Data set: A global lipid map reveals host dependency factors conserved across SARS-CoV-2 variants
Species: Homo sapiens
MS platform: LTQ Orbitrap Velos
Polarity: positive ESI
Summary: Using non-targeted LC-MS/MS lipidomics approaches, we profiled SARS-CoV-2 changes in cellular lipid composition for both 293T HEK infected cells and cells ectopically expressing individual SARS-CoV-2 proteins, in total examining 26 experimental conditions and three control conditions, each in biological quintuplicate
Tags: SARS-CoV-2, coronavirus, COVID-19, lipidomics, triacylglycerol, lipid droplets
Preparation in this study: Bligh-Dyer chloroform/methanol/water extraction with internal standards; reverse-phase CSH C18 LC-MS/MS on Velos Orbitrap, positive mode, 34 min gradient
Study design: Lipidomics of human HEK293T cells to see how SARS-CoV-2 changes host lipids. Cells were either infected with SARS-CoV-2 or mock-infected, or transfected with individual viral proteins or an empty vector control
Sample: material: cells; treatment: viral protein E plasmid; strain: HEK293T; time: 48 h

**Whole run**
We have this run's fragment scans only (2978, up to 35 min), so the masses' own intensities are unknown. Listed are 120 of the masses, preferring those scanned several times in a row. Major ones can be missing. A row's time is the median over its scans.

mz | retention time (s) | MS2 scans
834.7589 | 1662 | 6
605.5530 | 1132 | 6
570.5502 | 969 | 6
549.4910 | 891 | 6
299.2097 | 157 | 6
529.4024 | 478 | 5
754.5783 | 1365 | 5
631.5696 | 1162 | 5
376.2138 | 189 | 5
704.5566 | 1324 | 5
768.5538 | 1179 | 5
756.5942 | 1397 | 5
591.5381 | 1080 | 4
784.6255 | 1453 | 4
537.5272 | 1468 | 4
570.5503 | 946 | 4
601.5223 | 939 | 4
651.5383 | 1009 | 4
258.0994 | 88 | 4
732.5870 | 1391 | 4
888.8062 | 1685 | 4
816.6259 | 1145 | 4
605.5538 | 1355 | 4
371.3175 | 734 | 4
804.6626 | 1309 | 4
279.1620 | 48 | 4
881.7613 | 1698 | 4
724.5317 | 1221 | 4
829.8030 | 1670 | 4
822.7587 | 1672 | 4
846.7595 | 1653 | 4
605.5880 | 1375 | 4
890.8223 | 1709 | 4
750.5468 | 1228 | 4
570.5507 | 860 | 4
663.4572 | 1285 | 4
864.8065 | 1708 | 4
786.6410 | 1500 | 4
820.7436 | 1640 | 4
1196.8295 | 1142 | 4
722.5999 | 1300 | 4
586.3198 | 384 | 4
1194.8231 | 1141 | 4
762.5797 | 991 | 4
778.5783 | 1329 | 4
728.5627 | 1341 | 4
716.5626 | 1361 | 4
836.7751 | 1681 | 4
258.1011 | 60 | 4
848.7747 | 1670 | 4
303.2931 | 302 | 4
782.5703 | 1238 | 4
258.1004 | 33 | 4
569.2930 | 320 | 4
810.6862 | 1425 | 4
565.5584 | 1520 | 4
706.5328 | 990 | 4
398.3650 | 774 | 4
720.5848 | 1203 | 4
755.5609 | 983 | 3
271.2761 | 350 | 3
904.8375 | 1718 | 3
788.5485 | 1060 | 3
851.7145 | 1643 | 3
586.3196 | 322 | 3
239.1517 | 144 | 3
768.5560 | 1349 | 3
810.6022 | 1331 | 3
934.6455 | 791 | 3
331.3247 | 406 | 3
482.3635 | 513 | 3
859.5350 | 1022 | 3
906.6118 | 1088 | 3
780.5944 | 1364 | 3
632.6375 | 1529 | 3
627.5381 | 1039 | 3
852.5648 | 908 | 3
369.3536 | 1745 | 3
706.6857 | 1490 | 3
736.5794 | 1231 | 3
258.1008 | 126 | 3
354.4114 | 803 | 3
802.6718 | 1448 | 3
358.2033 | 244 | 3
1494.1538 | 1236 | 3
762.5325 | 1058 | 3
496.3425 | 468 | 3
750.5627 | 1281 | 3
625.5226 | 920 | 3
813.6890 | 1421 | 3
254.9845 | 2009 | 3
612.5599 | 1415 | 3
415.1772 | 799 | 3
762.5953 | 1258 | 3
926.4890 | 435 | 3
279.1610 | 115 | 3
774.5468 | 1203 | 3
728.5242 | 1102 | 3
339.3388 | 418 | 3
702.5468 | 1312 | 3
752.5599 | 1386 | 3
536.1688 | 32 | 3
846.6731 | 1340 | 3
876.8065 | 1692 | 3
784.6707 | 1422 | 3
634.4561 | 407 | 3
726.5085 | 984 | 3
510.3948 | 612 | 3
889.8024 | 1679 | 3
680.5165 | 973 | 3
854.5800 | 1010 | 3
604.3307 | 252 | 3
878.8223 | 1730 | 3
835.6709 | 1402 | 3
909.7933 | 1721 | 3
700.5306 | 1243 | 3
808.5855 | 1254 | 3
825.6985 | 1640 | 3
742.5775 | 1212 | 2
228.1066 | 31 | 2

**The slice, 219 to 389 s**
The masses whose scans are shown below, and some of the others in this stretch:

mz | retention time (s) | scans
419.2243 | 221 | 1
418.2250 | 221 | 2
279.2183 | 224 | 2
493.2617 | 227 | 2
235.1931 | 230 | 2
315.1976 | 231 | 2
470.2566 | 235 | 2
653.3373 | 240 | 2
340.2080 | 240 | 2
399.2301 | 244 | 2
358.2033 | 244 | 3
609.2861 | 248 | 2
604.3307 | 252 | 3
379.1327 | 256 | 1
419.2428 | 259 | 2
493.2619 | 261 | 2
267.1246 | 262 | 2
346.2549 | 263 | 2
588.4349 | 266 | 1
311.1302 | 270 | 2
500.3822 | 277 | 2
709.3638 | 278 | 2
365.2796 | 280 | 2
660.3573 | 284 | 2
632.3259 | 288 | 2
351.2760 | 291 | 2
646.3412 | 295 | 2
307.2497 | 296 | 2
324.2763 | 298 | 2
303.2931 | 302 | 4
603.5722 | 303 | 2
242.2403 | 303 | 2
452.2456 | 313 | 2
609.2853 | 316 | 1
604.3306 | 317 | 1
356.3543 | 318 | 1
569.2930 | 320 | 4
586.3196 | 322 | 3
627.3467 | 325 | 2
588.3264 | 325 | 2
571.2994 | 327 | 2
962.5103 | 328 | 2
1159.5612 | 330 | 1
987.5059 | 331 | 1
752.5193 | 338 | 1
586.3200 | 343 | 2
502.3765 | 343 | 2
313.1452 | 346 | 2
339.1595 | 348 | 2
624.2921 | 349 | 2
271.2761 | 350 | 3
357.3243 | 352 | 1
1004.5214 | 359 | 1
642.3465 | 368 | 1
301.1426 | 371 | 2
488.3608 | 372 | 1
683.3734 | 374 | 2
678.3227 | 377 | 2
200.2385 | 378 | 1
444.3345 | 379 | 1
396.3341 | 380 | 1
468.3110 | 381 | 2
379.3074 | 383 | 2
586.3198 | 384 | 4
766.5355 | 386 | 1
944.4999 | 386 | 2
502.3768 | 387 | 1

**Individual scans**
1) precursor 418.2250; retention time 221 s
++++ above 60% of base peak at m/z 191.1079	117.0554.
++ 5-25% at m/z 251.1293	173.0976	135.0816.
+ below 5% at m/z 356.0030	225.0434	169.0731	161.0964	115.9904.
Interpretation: C23H32NO6+; most likely C23H28O6 as [M+NH4]+. No structure assigned. Likely class: Benzene and substituted derivatives.
Structure candidates for C23H28O6 [M+NH4]+, most likely first:
  CC(=O)OCC(O)COc1ccc(C(C)(C)c2ccc(OCC3CO3)cc2)cc1 0.46
  CC(=O)OC(CO)COc1ccc(C(C)(C)c2ccc(OCC3CO3)cc2)cc1 (in silico) 0.04
  something else 0.50
Fragment ions:
  117.0554: C5H9O3+
  135.0816: C9H11O+
  161.0964: C11H13O+
  173.0976: C12H13O+
  191.1079: C12H15O2+
  251.1293: C14H19O4+

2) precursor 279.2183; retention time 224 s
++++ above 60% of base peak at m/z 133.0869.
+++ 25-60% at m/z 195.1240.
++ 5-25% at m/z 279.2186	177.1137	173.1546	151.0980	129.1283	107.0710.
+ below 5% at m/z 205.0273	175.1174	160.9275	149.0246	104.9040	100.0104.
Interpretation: C14H31O5+; most likely C14H30O5 as [M+H]+. No structure assigned.
Structure candidates for C14H30O5 [M+H]+, most likely first:
  2-[2-[2-(2-hexoxyethoxy)ethoxy]ethoxy]ethanol, CCCCCCOCCOCCOCCOCCO (in silico) 0.13
  2-[2-[2-[2-(3-methylpentoxy)ethoxy]ethoxy]ethoxy]ethanol, CCC(C)CCOCCOCCOCCOCCO 0.06
  2-[2-[2-[2-(4-methylpentoxy)ethoxy]ethoxy]ethoxy]ethanol, CC(C)CCCOCCOCCOCCOCCO 0.03
  something else 0.78
Fragment ions:
  107.0710: C4H11O3+
  129.1283: C8H17O+
  133.0869: C6H13O3+
  151.0980: C6H15O4+
  173.1546: C10H21O2+
  177.1137: C8H17O4+
  195.1240: C8H19O5+
  279.2186: C14H31O5+ (precursor)

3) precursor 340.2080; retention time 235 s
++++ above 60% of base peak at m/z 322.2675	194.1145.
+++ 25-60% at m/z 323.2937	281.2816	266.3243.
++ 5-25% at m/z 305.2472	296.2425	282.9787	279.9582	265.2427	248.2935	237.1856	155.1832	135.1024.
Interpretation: Fragments with one fitting formula: 135.1024 C6H15O3+.

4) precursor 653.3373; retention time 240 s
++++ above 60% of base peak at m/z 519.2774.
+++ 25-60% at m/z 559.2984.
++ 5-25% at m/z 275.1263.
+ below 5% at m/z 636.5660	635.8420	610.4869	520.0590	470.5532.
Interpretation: Formula candidates: C25H53N2O17+, score 0.09.

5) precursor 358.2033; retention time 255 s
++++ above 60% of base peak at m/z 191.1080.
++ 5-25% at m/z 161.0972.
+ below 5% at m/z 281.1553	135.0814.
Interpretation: The ion is C21H28NO4+.
Fragment ions:
  161.0972: C11H13O+
  191.1080: C12H15O2+

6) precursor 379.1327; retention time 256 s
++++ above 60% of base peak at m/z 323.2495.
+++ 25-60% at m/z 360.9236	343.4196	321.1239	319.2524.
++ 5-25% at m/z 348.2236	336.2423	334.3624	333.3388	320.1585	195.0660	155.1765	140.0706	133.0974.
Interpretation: The ion is C21H24KO4+. This ion alone may not settle the call. Some main peaks are unassigned, so the spectrum may be mixed.

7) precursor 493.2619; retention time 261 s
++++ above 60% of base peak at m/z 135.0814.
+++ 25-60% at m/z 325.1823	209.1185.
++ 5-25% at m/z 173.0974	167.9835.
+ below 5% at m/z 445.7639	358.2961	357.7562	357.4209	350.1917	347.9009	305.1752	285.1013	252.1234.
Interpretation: C30H37O6+; most likely C30H36O6 as [M+H]+. No structure assigned. Likely class: Benzene and substituted derivatives.
Structure candidates for C30H36O6 [M+H]+, most likely first:
  C=C(C)c1ccc(OCC(O)COc2ccc(C(C)(C)c3ccc(OCC(O)CO)cc3)cc2)cc1 (in silico) 0.18
  something else 0.82
Fragment ions:
  135.0814: C9H11O+
  173.0974: C12H13O+
  209.1185: C12H17O3+
  325.1823: C21H25O3+

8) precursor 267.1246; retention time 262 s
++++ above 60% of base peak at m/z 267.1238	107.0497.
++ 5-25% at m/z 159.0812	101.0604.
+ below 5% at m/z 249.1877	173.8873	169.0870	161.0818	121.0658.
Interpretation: The ion is C14H19O5+.
Fragment ions:
  101.0604: C5H9O2+
  107.0497: C7H7O+
  121.0658: C8H9O+
  159.0812: C11H11O+
  161.0818: C7H13O4+
  267.1238: C14H19O5+ (precursor)

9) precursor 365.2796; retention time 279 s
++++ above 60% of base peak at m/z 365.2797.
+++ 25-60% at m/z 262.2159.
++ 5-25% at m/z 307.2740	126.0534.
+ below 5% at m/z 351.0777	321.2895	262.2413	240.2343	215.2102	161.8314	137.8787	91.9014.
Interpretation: Lauramidopropyl betaine, CCCCCCCCCCCC(=O)NCCC[N+](C)(C)CC(=O)[O-] or a close isomer (C19H38N2O3, [M+Na]+).
Fragment ions:
  126.0534: C4H9NNaO2+
  240.2343: C15H30NO+
  262.2159: C15H29NNaO+
  307.2740: C17H36N2NaO+
  321.2895: C18H38N2NaO+
  365.2797: C19H38N2NaO3+ (precursor)

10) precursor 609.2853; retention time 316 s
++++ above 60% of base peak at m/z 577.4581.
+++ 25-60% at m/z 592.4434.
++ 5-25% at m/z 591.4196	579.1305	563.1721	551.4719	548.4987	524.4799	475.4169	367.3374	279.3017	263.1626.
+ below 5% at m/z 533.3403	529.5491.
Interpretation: Tentative composition C36H42NaO7+. This ion alone may not settle the call. Some main peaks are unassigned, so the spectrum may be mixed.

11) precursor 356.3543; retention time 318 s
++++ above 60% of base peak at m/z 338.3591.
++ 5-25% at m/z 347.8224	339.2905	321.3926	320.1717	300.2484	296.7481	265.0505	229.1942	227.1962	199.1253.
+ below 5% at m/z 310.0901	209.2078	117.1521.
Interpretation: The ion is C22H46NO2+. Some main peaks are unassigned, so the spectrum may be mixed.

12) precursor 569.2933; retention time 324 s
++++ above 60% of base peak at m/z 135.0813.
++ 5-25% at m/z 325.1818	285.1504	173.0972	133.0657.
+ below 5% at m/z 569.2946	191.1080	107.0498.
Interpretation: [M+H]+ of C36H40O6; a weak lead is CC(C)(c1ccc(O)cc1)c1ccc(OCC(O)COc2ccc(C(C)(C)c3ccc(OCC4CO4)cc3)cc2)cc1 or something close to it.
Fragment ions:
  107.0498: C7H7O+
  133.0657: C9H9O+
  135.0813: C9H11O+
  173.0972: C12H13O+
  285.1504: C18H21O3+
  325.1818: C21H25O3+
  569.2946: C36H41O6+ (precursor)

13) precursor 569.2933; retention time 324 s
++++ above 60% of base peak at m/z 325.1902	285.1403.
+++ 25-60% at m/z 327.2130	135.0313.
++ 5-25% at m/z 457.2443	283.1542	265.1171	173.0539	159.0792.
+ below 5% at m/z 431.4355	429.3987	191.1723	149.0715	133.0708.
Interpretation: Tentative composition C36H41O6+. A better scan would help confirm this. Some main peaks are unassigned, so the spectrum may be mixed.

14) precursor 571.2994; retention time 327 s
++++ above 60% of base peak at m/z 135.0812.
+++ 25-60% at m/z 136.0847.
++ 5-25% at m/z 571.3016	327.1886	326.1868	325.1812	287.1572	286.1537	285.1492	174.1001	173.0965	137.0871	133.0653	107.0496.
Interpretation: Tentative composition C36H41O6+. What was isolated is the M+2 isotope of that ion.

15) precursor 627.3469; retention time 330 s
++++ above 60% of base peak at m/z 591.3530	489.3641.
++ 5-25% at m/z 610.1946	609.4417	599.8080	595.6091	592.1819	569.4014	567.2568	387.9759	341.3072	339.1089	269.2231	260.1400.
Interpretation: The ion is C38H47N2O6+. This ion alone may not settle the call. Some main peaks are unassigned, so the spectrum may be mixed.

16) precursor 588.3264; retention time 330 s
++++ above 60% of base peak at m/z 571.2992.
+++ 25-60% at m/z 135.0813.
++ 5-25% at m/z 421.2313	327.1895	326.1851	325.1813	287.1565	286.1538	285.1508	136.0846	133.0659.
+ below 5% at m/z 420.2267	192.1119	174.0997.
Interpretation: Tentative composition C36H44NO6+. What was isolated is the M+2 isotope of that ion.

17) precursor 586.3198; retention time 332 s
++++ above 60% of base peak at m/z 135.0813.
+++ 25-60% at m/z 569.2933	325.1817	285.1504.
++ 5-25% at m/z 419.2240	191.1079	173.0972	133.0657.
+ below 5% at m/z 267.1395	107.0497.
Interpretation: Comes out with scan 12, and together they fit one molecule, C36H40O6, as [M+H]+ there and [M+NH4]+ here. [M+NH4]+ of C36H40O6; a weak lead is CC(C)(c1ccc(O)cc1)c1ccc(OCC(O)COc2ccc(C(C)(C)c3ccc(OCC4CO4)cc3)cc2)cc1 or something close to it. Likely class: Benzene and substituted derivatives.
Structure candidates for C36H40O6 [M+NH4]+, most likely first:
  CC(C)(c1ccc(O)cc1)c1ccc(OCC(O)COc2ccc(C(C)(C)c3ccc(OCC4CO4)cc3)cc2)cc1 0.39
  CC1(C)c2ccc(cc2)OCC(O)COc2ccc(cc2)C(C)(C)c2ccc(cc2)OCC(O)COc2ccc1cc2 0.32
  something else 0.29
Fragment ions:
  133.0657: C9H9O+
  135.0813: C9H11O+
  173.0972: C12H13O+
  191.1079: C12H15O2+
  285.1504: C18H21O3+
  325.1817: C21H25O3+
  419.2240: C27H31O4+
  569.2933: C36H41O6+

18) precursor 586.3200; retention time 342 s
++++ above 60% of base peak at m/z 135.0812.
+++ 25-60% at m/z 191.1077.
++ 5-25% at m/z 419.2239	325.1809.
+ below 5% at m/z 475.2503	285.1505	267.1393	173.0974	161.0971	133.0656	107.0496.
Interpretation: Tentatively CC(C)(c1ccc(O)cc1)c1ccc(OCC(O)COc2ccc(C(C)(C)c3ccc(OCC4CO4)cc3)cc2)cc1 (C36H40O6, [M+NH4]+).
Structure candidates for C36H40O6 [M+NH4]+, most likely first:
  CC(C)(c1ccc(O)cc1)c1ccc(OCC(O)COc2ccc(C(C)(C)c3ccc(OCC4CO4)cc3)cc2)cc1 0.57
  CC1(C)c2ccc(cc2)OCC(O)COc2ccc(cc2)C(C)(C)c2ccc(cc2)OCC(O)COc2ccc1cc2 0.12
  something else 0.31
Fragment ions:
  135.0812: C9H11O+
  191.1077: C12H15O2+
  267.1393: C18H19O2+
  325.1809: C21H25O3+
  419.2239: C27H31O4+

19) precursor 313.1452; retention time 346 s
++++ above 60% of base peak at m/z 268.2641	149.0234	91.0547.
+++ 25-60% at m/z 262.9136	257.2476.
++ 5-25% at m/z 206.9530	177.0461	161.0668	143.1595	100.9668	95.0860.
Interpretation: [M+H]+ of C19H20O4; a weak lead is Benzyl butyl phthalate, CCCCOC(=O)c1ccccc1C(=O)OCc1ccccc1 or something close to it.

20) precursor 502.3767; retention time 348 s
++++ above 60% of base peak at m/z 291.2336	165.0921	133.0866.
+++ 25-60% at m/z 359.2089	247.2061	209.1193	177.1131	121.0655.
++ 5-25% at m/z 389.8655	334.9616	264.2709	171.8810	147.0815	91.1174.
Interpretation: [M+NH4]+ of C27H48O7; a weak lead is CCCCCCCCCc1ccc(OCCOCCOCCOCCOCCOCCO)cc1 or something close to it. Likely class: Benzene and substituted derivatives.
Structure candidates for C27H48O7 [M+NH4]+, most likely first:
  CCCCCCCCCc1ccc(OCCOCCOCCOCCOCCOCCO)cc1 0.37
  CCCCCCC(C)(C)c1ccc(OCCOCCOCCOCCOCCOCCO)cc1 0.29
  CCC(C)CCC(CC)c1ccc(OCCOCCOCCOCCOCCOCCO)cc1 0.04
  something else 0.30
Fragment ions:
  121.0655: C8H9O+
  147.0815: C10H11O+
  165.0921: C10H13O2+
  209.1193: C12H17O3+
  264.2709: C18H34N+
  359.2089: C18H31O7+

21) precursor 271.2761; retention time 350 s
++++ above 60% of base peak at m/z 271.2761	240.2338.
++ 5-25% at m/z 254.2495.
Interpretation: [M+H]+ of C16H34N2O; a weak lead is N-[3-(methylamino)propyl]dodecanamide, CCCCCCCCCCCC(=O)NCCCNC or something close to it.
Fragment ions:
  240.2338: C15H30NO+
  254.2495: C16H32NO+
  271.2761: C16H35N2O+ (precursor)

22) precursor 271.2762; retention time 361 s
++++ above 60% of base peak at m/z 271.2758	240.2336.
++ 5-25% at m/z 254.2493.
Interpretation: [M+H]+ of C16H34N2O; a weak lead is N-[3-(methylamino)propyl]dodecanamide, CCCCCCCCCCCC(=O)NCCCNC or something close to it.
Fragment ions:
  240.2336: C15H30NO+
  254.2493: C16H32NO+
  271.2758: C16H35N2O+ (precursor)

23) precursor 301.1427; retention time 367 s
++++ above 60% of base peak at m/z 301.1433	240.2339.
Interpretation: Tentative composition C16H22NaO4+.

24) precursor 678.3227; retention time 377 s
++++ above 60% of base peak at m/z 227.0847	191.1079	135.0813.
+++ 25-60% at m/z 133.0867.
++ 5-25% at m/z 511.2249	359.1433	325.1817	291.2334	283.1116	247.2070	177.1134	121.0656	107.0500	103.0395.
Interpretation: Likely CC(C)(c1ccc(OCC(O)CCl)cc1)c1ccc(OCC(O)COc2ccc(C(C)(C)c3ccc(OCC4CO4)cc3)cc2)cc1 (C39H45ClO7, [M+NH4]+). Likely class: Benzene and substituted derivatives.
Structure candidates for C39H45ClO7 [M+NH4]+, most likely first:
  CC(C)(c1ccc(OCC(O)CCl)cc1)c1ccc(OCC(O)COc2ccc(C(C)(C)c3ccc(OCC4CO4)cc3)cc2)cc1 0.71
  something else 0.29
Fragment ions:
  103.0395: C4H7O3+
  107.0500: C7H7O+
  121.0656: C8H9O+
  135.0813: C9H11O+
  191.1079: C12H15O2+ (*C(C)(C)c1ccc(OCC2CO2)cc1)
  227.0847: C12H16ClO2+ (*C(C)(C)c1ccc(OCC(O)CCl)cc1)
  247.2070: C17H27O+
  283.1116: C15H20ClO3+
  291.2334: C19H31O2+
  325.1817: C21H25O3+
  359.1433: C21H24ClO3+

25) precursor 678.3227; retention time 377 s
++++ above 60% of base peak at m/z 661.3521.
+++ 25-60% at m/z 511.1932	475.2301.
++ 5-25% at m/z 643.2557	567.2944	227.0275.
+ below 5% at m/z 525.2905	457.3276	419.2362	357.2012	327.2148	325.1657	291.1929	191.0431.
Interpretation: Tentative composition C39H49ClNO7+. A better scan would help confirm this. Some main peaks are unassigned, so the spectrum may be mixed.

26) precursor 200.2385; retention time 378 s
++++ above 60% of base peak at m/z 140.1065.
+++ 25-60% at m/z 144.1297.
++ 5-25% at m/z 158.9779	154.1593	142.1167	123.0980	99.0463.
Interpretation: Tentative composition C13H30N+. Some main peaks are unassigned, so the spectrum may be mixed.

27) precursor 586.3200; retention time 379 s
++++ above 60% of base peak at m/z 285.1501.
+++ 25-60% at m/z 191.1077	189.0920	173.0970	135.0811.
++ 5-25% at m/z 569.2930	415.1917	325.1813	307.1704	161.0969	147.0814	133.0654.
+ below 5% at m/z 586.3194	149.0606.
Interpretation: The ion is C36H44NO6+.
Fragment ions:
  133.0654: C9H9O+
  135.0811: C9H11O+
  147.0814: C10H11O+
  149.0606: C9H9O2+
  161.0969: C11H13O+
  173.0970: C12H13O+
  189.0920: C12H13O2+
  191.1077: C12H15O2+
  285.1501: C18H21O3+
  307.1704: C21H23O2+
  325.1813: C21H25O3+
  415.1917: C27H27O4+
  569.2930: C36H41O6+
  586.3194: C36H44NO6+ (precursor)

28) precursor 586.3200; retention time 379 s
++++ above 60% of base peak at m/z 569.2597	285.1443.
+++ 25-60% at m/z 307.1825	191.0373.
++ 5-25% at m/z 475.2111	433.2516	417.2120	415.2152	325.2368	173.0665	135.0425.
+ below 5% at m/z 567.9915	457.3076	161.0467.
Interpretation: The ion is C36H44NO6+. A better scan would help confirm this. Some main peaks are unassigned, so the spectrum may be mixed.

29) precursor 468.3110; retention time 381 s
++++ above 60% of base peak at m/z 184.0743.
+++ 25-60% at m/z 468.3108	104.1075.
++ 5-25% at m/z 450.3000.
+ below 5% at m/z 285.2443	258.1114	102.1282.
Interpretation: Lipid: LPC 14:0 (C22H46NO7P, [M+H]+).
Fragment ions:
  104.1075: C5H14NO+
  184.0743: C5H15NO4P+
  450.3000: C22H45NO6P+
  468.3108: C22H47NO7P+ (precursor)

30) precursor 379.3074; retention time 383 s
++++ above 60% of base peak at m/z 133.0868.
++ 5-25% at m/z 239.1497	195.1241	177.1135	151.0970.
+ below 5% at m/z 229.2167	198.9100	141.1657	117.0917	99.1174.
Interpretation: The ion is C20H43O6+.
Fragment ions:
  133.0868: C6H13O3+
  151.0970: C6H15O4+
  177.1135: C8H17O4+
  195.1241: C8H19O5+
  239.1497: C10H23O6+

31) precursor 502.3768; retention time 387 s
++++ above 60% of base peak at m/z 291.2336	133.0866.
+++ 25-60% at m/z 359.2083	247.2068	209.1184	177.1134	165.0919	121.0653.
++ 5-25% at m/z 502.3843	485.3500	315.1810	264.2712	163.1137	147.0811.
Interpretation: [M+NH4]+ of C27H48O7; a weak lead is CCCCCCCCCc1ccc(OCCOCCOCCOCCOCCOCCO)cc1 or something close to it.
Structure candidates for C27H48O7 [M+NH4]+, most likely first:
  CCCCCCCCCc1ccc(OCCOCCOCCOCCOCCOCCO)cc1 0.37
  CCCCCCC(C)(C)c1ccc(OCCOCCOCCOCCOCCOCCO)cc1 0.29
  CCC(C)CCC(CC)c1ccc(OCCOCCOCCOCCOCCOCCO)cc1 0.04
  something else 0.30
Fragment ions:
  121.0653: C8H9O+
  147.0811: C10H11O+
  163.1137: C11H15O+
  165.0919: C10H13O2+
  209.1184: C12H17O3+
  247.2068: C17H27O+
  359.2083: C18H31O7+
  485.3500: C27H49O7+

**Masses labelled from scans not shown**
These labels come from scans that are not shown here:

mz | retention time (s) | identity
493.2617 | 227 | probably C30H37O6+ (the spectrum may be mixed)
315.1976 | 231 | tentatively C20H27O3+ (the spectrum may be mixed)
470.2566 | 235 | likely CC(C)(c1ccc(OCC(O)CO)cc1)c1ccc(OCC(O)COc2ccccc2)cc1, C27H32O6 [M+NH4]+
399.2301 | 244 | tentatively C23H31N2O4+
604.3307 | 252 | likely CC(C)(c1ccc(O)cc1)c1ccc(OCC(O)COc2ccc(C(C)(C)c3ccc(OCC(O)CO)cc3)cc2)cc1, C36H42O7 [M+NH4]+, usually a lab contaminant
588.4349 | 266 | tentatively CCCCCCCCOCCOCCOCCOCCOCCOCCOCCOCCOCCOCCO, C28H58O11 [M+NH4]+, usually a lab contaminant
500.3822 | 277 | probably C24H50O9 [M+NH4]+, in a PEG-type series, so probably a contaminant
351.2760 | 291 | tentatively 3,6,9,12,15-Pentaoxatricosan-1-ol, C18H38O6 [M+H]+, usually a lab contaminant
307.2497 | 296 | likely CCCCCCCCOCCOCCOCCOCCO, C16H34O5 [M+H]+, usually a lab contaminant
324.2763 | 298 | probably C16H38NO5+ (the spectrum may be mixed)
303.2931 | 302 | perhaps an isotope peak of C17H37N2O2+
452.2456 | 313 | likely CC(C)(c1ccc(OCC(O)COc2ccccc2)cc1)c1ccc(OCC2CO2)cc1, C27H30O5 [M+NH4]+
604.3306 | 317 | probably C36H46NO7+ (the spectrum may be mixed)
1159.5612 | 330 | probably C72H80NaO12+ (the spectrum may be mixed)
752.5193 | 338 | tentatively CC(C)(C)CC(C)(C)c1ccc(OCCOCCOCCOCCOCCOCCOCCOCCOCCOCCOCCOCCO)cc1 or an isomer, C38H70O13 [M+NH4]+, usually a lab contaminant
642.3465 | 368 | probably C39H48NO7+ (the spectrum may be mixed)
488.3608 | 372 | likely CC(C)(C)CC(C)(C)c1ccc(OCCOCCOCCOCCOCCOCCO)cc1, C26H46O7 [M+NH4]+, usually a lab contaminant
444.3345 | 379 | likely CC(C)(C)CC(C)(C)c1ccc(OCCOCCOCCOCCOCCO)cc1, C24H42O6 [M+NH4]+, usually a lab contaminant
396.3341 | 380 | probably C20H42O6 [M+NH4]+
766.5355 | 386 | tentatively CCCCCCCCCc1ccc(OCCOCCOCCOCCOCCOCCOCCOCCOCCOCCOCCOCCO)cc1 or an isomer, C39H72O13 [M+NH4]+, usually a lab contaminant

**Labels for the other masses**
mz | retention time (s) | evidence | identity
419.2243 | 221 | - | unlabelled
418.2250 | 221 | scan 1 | probably C23H28O6 [M+NH4]+
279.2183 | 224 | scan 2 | probably C14H30O5 [M+H]+
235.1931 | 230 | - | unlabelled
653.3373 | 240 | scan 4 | unlabelled
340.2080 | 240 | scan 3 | unlabelled
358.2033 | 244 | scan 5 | C21H28NO4+
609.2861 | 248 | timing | probably [M+Na]+ of the molecule that gives 604.3307 (C36H42O7), usually a lab contaminant
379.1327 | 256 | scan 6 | probably C21H24KO4+ (the spectrum may be mixed)
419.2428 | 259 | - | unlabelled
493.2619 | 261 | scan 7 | probably C30H36O6 [M+H]+
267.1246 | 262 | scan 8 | C14H19O5+
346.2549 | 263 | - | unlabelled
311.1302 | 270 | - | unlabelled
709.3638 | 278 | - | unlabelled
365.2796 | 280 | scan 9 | Lauramidopropyl betaine or an isomer, C19H38N2O3 [M+Na]+, usually a lab contaminant
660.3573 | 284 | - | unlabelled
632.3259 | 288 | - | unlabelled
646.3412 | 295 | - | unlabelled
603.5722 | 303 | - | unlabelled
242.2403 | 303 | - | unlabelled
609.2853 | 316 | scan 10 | tentatively C36H42NaO7+ (the spectrum may be mixed)
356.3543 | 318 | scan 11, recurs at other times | probably C22H46NO2+ (the spectrum may be mixed) (perhaps background, or a peak's tail)
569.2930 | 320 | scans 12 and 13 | tentatively CC(C)(c1ccc(O)cc1)c1ccc(OCC(O)COc2ccc(C(C)(C)c3ccc(OCC4CO4)cc3)cc2)cc1 or an isomer, C36H40O6 [M+H]+, usually a lab contaminant
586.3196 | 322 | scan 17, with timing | probably [M+NH4]+ of the molecule that gives 569.2930 (C36H40O6), usually a lab contaminant
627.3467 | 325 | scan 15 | probably C38H47N2O6+ (the spectrum may be mixed)
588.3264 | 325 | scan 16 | perhaps an isotope peak of C36H44NO6+
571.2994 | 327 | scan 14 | perhaps an isotope peak of C36H41O6+
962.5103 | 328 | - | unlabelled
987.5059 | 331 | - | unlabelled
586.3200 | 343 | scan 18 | tentatively CC(C)(c1ccc(O)cc1)c1ccc(OCC(O)COc2ccc(C(C)(C)c3ccc(OCC4CO4)cc3)cc2)cc1, C36H40O6 [M+NH4]+, usually a lab contaminant
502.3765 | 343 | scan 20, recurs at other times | tentatively CCCCCCCCCc1ccc(OCCOCCOCCOCCOCCOCCO)cc1 or an isomer, C27H48O7 [M+NH4]+, usually a lab contaminant (perhaps background, or a peak's tail)
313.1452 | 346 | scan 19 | tentatively Benzyl butyl phthalate or an isomer, C19H20O4 [M+H]+, usually a lab contaminant
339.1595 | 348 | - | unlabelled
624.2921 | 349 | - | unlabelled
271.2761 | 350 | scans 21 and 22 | tentatively N-[3-(methylamino)propyl]dodecanamide or an isomer, C16H34N2O [M+H]+, usually a lab contaminant
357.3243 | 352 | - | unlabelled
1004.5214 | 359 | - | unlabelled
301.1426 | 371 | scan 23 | tentatively C16H22NaO4+
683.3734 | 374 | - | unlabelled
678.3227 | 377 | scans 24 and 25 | likely CC(C)(c1ccc(OCC(O)CCl)cc1)c1ccc(OCC(O)COc2ccc(C(C)(C)c3ccc(OCC4CO4)cc3)cc2)cc1, C39H45ClO7 [M+NH4]+
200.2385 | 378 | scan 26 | tentatively C13H30N+ (the spectrum may be mixed)
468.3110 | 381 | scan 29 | LPC 14:0, C22H46NO7P [M+H]+
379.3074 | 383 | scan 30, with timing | probably [M+H]+ of the molecule that gives 396.3341 (C20H42O6)
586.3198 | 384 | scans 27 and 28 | C36H44NO6+
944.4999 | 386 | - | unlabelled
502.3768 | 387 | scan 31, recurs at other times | tentatively CCCCCCCCCc1ccc(OCCOCCOCCOCCOCCOCCO)cc1 or an isomer, C27H48O7 [M+NH4]+, usually a lab contaminant (perhaps background, or a peak's tail)

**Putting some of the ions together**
- At 252 s, 2 masses probably come from one molecule, likely CC(C)(c1ccc(O)cc1)c1ccc(OCC(O)COc2ccc(C(C)(C)c3ccc(OCC(O)CO)cc3)cc2)cc1 (C36H42O7), usually a lab contaminant: 604.3307 [M+NH4]+ and 609.2861 [M+Na]+.
- At 320 s, 2 masses probably come from one molecule, tentatively CC(C)(c1ccc(O)cc1)c1ccc(OCC(O)COc2ccc(C(C)(C)c3ccc(OCC4CO4)cc3)cc2)cc1 or an isomer (C36H40O6), usually a lab contaminant: 569.2930 [M+H]+ and 586.3196 [M+NH4]+.
- At 380 s, 2 masses probably come from one molecule, C20H42O6: 396.3341 [M+NH4]+ and 379.3074 [M+H]+.